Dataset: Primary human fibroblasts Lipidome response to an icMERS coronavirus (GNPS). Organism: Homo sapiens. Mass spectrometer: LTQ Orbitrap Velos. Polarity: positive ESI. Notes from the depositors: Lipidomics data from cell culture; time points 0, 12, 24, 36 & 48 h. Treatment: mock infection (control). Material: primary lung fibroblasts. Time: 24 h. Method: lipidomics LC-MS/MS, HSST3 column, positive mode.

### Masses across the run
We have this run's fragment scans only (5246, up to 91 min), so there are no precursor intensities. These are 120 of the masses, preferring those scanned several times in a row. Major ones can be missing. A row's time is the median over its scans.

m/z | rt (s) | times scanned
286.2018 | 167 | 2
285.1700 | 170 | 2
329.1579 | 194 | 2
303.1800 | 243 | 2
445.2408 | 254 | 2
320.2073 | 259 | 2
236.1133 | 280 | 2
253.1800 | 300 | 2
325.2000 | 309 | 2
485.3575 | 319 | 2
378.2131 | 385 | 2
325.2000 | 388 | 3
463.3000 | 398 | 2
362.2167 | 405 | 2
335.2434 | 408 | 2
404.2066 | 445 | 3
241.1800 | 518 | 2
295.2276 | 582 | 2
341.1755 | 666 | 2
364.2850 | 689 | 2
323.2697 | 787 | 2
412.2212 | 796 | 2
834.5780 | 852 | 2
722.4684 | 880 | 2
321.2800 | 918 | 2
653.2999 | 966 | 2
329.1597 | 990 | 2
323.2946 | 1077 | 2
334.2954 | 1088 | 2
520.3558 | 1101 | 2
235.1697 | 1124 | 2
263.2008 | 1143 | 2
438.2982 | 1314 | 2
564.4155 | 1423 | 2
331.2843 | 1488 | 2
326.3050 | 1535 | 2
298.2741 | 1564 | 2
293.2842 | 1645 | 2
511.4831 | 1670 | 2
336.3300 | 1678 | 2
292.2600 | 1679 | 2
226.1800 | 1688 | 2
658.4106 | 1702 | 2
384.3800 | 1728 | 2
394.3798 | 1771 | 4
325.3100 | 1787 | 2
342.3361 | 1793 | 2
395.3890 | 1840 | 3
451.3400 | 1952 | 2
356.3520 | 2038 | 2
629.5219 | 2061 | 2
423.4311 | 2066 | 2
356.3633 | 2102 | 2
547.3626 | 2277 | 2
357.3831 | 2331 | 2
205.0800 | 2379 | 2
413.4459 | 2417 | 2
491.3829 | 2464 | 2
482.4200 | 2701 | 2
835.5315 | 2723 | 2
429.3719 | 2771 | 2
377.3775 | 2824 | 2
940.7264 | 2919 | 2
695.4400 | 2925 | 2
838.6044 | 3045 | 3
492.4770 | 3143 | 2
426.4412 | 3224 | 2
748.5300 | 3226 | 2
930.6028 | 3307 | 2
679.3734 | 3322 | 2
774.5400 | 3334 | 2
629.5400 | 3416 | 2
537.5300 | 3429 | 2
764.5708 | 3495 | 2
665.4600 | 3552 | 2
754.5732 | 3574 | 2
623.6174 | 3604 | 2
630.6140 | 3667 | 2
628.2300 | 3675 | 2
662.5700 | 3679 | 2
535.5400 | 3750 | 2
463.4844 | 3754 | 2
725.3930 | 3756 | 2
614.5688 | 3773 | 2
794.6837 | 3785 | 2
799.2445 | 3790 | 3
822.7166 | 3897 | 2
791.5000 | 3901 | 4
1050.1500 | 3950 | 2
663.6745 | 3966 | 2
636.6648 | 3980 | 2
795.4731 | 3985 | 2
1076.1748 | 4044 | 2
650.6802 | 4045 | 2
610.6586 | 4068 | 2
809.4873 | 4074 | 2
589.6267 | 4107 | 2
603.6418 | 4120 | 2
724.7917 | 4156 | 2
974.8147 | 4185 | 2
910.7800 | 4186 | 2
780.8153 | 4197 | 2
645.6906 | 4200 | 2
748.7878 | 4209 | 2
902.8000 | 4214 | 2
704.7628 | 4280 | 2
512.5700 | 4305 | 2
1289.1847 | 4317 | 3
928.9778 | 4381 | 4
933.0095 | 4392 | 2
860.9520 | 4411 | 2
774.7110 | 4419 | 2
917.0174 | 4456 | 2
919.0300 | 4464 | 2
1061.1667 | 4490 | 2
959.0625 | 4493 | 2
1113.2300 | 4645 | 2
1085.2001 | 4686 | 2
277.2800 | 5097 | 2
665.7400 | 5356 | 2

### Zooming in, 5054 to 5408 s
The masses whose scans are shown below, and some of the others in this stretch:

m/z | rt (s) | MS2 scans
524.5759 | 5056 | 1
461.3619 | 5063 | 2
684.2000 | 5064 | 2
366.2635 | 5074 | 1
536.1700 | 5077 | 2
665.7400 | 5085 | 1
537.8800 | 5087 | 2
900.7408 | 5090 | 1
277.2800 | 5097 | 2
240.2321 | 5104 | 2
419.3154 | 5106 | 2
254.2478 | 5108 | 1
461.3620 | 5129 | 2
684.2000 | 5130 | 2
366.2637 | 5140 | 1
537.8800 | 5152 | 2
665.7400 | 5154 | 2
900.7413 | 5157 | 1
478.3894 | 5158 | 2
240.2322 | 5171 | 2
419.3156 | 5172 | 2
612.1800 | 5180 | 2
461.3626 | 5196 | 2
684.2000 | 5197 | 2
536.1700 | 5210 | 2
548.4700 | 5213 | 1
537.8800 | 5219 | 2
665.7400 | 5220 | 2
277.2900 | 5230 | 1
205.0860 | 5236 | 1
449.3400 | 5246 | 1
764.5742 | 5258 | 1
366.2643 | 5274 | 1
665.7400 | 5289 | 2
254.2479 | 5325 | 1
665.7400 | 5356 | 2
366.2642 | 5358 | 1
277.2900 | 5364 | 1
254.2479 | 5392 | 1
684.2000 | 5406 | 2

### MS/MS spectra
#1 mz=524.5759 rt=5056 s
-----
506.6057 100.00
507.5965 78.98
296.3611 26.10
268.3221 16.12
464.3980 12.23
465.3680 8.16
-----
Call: Ion formula probably C35H74NO+. This scan alone may not settle the call.

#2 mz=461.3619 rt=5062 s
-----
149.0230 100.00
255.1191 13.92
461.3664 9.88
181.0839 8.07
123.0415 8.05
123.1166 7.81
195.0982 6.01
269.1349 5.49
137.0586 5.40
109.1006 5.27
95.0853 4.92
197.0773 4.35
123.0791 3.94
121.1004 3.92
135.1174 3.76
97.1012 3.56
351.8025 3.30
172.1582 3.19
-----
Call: C29H49O4+; most likely C29H48O4 as [M+H]+. No structure assigned. Likely class: Benzene and substituted derivatives.
Ranked candidates for C29H48O4 [M+H]+:
1-O-decyl 2-O-undecyl benzene-1,2-dicarboxylate, CCCCCCCCCCCOC(=O)c1ccccc1C(=O)OCCCCCCCCCC, p=0.20
2-henicosoxycarbonylbenzoic acid, CCCCCCCCCCCCCCCCCCCCCOC(=O)c1ccccc1C(=O)O, p=0.07
something else, p=0.73
Fragment ions:
m/z 95.0853 C7H11+
m/z 109.1006 C8H13+
m/z 123.1166 C9H15+
m/z 137.0586 C8H9O2+
m/z 149.0230 C8H5O3+
m/z 461.3664 C29H49O4+ precursor

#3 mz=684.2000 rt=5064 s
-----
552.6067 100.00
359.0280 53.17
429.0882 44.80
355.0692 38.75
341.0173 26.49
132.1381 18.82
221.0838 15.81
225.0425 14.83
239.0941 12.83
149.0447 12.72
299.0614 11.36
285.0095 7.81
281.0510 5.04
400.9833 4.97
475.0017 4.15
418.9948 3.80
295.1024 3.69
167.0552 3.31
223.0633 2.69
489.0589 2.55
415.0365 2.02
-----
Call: Reads as siloxane background ion.

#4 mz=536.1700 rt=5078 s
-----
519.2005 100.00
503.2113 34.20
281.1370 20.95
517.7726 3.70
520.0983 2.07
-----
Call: Reads as siloxane background ion. This scan alone may not settle the call.

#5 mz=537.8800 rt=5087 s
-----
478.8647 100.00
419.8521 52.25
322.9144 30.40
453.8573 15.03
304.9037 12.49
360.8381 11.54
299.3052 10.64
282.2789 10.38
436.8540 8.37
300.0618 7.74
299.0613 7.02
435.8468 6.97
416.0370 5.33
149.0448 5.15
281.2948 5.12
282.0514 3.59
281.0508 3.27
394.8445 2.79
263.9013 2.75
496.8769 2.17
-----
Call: Reads as inorganic or metal-containing ion.

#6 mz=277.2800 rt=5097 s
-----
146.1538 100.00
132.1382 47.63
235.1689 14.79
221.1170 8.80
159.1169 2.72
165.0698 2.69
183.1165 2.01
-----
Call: Formula: undetermined. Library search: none.

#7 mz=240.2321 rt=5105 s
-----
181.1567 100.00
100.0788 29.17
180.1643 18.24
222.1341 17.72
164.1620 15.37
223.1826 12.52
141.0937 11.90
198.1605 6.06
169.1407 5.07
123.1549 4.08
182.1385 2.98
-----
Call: Ion formula probably C15H30NO+. Some main peaks are unassigned, so the spectrum may be mixed.

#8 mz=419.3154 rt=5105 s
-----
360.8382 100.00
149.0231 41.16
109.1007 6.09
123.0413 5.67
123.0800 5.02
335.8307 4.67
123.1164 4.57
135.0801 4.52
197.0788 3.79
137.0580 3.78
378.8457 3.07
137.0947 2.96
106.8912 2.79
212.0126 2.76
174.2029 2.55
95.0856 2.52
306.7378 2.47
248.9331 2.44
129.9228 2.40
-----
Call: C26H43O4+; most likely C26H42O4 as [M+H]+. No structure assigned. Some main peaks are unassigned, so the spectrum may be mixed.

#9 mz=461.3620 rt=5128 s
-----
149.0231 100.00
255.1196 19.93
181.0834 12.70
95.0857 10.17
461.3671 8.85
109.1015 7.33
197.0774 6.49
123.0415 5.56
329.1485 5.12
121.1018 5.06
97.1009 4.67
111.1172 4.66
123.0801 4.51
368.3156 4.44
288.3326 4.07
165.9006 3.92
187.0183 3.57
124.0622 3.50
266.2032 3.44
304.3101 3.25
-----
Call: C29H49O4+; most likely C29H48O4 as [M+H]+. No structure assigned. Likely class: Benzene and substituted derivatives. This scan alone may not settle the call.
Ranked candidates for C29H48O4 [M+H]+:
1-O-decyl 2-O-undecyl benzene-1,2-dicarboxylate, CCCCCCCCCCCOC(=O)c1ccccc1C(=O)OCCCCCCCCCC, p=0.22
CCCCCCCCCCCCCCOC(=O)c1ccccc1C(=O)OC(C(C)C)C(C)C, p=0.04
2-O-heptan-2-yl 1-O-tetradecyl benzene-1,2-dicarboxylate, CCCCCCCCCCCCCCOC(=O)c1ccccc1C(=O)OC(C)CCCCC, p=0.03
1-O-decyl 2-O-(9-methyldecyl) benzene-1,2-dicarboxylate, CCCCCCCCCCOC(=O)c1ccccc1C(=O)OCCCCCCCCC(C)C, p=0.03
something else, p=0.68
Fragment ions:
m/z 95.0857 C7H11+
m/z 97.1009 C7H13+
m/z 109.1015 C8H13+
m/z 111.1172 C8H15+
m/z 121.1018 C9H13+
m/z 123.0801 C8H11O+
m/z 149.0231 C8H5O3+
m/z 461.3671 C29H49O4+ precursor

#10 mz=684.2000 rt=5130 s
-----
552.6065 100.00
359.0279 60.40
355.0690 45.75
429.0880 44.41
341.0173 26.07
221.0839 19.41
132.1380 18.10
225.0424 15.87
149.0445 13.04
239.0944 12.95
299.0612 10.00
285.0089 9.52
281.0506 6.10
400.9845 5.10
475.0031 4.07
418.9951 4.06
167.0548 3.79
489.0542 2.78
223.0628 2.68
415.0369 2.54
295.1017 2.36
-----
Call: Reads as siloxane background ion.

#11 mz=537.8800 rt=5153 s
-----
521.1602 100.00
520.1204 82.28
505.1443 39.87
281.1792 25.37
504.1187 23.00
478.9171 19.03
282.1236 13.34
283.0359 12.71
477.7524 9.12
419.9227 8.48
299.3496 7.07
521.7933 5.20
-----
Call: Reads as inorganic or metal-containing ion. This scan alone may not settle the call.

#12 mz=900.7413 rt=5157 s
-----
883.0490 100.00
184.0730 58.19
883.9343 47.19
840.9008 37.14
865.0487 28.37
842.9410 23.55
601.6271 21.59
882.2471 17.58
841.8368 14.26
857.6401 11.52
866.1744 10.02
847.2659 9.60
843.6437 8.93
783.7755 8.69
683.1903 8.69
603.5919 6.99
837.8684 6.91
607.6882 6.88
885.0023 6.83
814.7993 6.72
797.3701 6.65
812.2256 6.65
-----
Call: [M+H]+ of PC 44:1, C52H102NO8P (rule-based lipid annotation).
Fragment ions:
m/z 184.0730 C5H15NO4P+
m/z 601.6271 C42H81O+
m/z 783.7755 C50H103O5+

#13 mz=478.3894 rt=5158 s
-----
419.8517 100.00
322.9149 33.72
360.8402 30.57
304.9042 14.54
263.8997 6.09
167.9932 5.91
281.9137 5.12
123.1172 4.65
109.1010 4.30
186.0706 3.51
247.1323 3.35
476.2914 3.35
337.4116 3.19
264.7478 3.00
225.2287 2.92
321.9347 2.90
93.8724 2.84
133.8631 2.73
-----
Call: Ion formula probably C29H52NO4+. This ion alone may not settle the call. Some main peaks are unassigned, so the spectrum may be mixed.

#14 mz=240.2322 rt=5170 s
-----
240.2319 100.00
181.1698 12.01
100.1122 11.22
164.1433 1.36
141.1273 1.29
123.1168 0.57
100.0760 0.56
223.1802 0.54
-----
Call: Ion formula probably C15H30NO+.

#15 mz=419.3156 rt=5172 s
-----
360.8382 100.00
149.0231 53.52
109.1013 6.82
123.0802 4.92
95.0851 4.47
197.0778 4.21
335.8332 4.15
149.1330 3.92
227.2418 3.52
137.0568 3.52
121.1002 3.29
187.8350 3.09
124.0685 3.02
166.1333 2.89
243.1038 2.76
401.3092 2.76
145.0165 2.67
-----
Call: C26H43O4+; most likely C26H42O4 as [M+H]+. No structure assigned. Some main peaks are unassigned, so the spectrum may be mixed.

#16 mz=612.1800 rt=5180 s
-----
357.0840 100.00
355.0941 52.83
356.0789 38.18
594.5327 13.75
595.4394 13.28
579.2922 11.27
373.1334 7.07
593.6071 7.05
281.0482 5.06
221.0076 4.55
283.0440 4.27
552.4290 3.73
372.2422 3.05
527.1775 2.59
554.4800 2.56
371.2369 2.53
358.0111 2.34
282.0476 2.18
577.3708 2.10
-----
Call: Reads as siloxane background ion. This scan alone may not settle the call.

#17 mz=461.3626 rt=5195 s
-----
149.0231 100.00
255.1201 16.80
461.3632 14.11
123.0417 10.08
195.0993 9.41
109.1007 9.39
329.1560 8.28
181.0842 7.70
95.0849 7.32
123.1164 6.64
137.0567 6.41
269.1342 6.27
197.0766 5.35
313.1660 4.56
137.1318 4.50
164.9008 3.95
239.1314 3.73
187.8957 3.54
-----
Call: C29H49O4+; most likely C29H48O4 as [M+H]+. No structure assigned. Likely class: Benzene and substituted derivatives. This scan alone may not settle the call.
Ranked candidates for C29H48O4 [M+H]+:
1-O-decyl 2-O-undecyl benzene-1,2-dicarboxylate, CCCCCCCCCCCOC(=O)c1ccccc1C(=O)OCCCCCCCCCC, p=0.13
2-henicosoxycarbonylbenzoic acid, CCCCCCCCCCCCCCCCCCCCCOC(=O)c1ccccc1C(=O)O, p=0.08
something else, p=0.79
Fragment ions:
m/z 95.0849 C7H11+
m/z 109.1007 C8H13+
m/z 123.1164 C9H15+
m/z 137.1318 C10H17+
m/z 149.0231 C8H5O3+
m/z 461.3632 C29H49O4+ precursor

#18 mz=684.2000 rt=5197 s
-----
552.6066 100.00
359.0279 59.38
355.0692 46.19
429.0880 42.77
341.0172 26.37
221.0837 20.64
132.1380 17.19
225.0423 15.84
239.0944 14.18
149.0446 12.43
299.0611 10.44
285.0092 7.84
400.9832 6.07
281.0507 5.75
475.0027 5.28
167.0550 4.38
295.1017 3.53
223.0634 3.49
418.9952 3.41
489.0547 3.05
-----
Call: Reads as siloxane background ion.

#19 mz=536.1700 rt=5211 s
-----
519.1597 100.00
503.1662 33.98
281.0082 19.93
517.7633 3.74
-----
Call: Reads as siloxane background ion. This scan alone may not settle the call.

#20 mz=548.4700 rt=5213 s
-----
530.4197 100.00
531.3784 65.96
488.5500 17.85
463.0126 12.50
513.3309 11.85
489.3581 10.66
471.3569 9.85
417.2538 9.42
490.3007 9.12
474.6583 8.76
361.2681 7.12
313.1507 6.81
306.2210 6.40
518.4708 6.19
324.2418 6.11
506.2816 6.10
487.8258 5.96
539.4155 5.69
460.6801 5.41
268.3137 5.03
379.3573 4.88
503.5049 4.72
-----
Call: Ion formula probably C34H62NO4+. This scan alone may not settle the call.

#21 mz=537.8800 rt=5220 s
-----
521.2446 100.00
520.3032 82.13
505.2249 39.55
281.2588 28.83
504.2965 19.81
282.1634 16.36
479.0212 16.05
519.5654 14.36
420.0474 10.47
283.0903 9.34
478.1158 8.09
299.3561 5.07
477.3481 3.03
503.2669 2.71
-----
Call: Reads as inorganic or metal-containing ion. This scan alone may not settle the call.

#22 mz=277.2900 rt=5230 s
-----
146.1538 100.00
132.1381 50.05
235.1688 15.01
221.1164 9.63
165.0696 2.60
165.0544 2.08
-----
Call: Formula: undetermined. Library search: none.

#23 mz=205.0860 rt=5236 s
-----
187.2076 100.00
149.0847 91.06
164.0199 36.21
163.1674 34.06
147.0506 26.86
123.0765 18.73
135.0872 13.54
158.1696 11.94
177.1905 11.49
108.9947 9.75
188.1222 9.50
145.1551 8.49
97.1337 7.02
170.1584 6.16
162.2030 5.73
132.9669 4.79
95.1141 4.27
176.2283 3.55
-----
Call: Ion formula probably C12H13O3+. This scan alone may not settle the call. Some main peaks are unassigned, so the spectrum may be mixed.

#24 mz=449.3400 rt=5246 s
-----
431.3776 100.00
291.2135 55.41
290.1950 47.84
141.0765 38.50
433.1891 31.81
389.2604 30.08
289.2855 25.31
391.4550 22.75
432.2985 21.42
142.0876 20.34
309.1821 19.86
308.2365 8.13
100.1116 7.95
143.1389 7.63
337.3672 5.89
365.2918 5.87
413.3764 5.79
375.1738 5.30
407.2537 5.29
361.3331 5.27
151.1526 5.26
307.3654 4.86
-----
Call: By mass alone: 142.0876 C7H12NO2+, 100.1116 C6H14N+. Formula: undetermined. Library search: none.

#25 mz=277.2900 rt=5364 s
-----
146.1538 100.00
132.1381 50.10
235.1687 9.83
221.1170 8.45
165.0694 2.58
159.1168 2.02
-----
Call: Formula: undetermined. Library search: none.

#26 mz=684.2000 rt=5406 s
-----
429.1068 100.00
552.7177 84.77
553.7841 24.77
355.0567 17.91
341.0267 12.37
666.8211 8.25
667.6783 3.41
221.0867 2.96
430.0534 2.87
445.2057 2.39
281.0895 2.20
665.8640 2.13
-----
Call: Reads as siloxane background ion. This scan alone may not settle the call.

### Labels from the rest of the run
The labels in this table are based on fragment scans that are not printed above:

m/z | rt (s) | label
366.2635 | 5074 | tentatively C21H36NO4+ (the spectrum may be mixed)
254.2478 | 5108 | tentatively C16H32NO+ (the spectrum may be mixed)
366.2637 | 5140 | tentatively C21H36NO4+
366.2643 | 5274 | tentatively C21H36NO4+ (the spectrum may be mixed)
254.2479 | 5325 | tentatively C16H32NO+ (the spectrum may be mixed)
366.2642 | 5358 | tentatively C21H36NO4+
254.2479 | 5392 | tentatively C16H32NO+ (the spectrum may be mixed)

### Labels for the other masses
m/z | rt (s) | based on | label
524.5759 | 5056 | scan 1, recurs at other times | tentatively C35H74NO+ (perhaps background, or a peak's tail)
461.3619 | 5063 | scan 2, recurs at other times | probably C29H48O4 [M+H]+ (perhaps background, or a peak's tail)
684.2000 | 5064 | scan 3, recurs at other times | probably a siloxane background ion (perhaps background, or a peak's tail)
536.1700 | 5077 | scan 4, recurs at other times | probably a siloxane background ion (perhaps background, or a peak's tail)
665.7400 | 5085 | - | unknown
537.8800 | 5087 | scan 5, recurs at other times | probably an inorganic or metal-containing ion (perhaps background, or a peak's tail)
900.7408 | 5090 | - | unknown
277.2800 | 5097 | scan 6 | unknown
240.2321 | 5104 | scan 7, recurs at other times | tentatively C15H30NO+ (the spectrum may be mixed) (perhaps background, or a peak's tail)
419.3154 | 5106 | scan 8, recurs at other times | probably C26H42O4 [M+H]+ (the spectrum may be mixed) (perhaps background, or a peak's tail)
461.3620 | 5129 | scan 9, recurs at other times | probably C29H48O4 [M+H]+ (perhaps background, or a peak's tail)
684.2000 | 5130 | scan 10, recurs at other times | probably a siloxane background ion (perhaps background, or a peak's tail)
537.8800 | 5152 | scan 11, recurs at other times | probably an inorganic or metal-containing ion (perhaps background, or a peak's tail)
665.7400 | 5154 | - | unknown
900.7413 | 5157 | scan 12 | PC 44:1, C52H102NO8P [M+H]+
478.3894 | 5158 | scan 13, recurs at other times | tentatively C29H52NO4+ (the spectrum may be mixed) (perhaps background, or a peak's tail)
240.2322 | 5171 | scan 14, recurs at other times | tentatively C15H30NO+ (perhaps background, or a peak's tail)
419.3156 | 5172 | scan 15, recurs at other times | probably C26H42O4 [M+H]+ (the spectrum may be mixed) (perhaps background, or a peak's tail)
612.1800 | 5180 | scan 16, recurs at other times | probably a siloxane background ion (perhaps background, or a peak's tail)
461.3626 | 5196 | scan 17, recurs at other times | probably C29H48O4 [M+H]+ (perhaps background, or a peak's tail)
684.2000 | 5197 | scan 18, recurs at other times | probably a siloxane background ion (perhaps background, or a peak's tail)
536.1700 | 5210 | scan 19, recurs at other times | probably a siloxane background ion (perhaps background, or a peak's tail)
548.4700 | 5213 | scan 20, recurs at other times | tentatively C34H62NO4+ (perhaps background, or a peak's tail)
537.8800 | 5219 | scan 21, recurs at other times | probably an inorganic or metal-containing ion (perhaps background, or a peak's tail)
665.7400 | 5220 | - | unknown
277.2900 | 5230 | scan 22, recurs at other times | unknown (perhaps background, or a peak's tail)
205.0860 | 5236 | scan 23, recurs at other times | tentatively C12H13O3+ (the spectrum may be mixed) (perhaps background, or a peak's tail)
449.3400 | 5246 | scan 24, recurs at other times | unknown (perhaps background, or a peak's tail)
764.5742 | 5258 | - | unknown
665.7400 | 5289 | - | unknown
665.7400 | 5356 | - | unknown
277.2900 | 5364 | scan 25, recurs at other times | unknown (perhaps background, or a peak's tail)
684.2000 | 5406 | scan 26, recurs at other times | probably a siloxane background ion (perhaps background, or a peak's tail)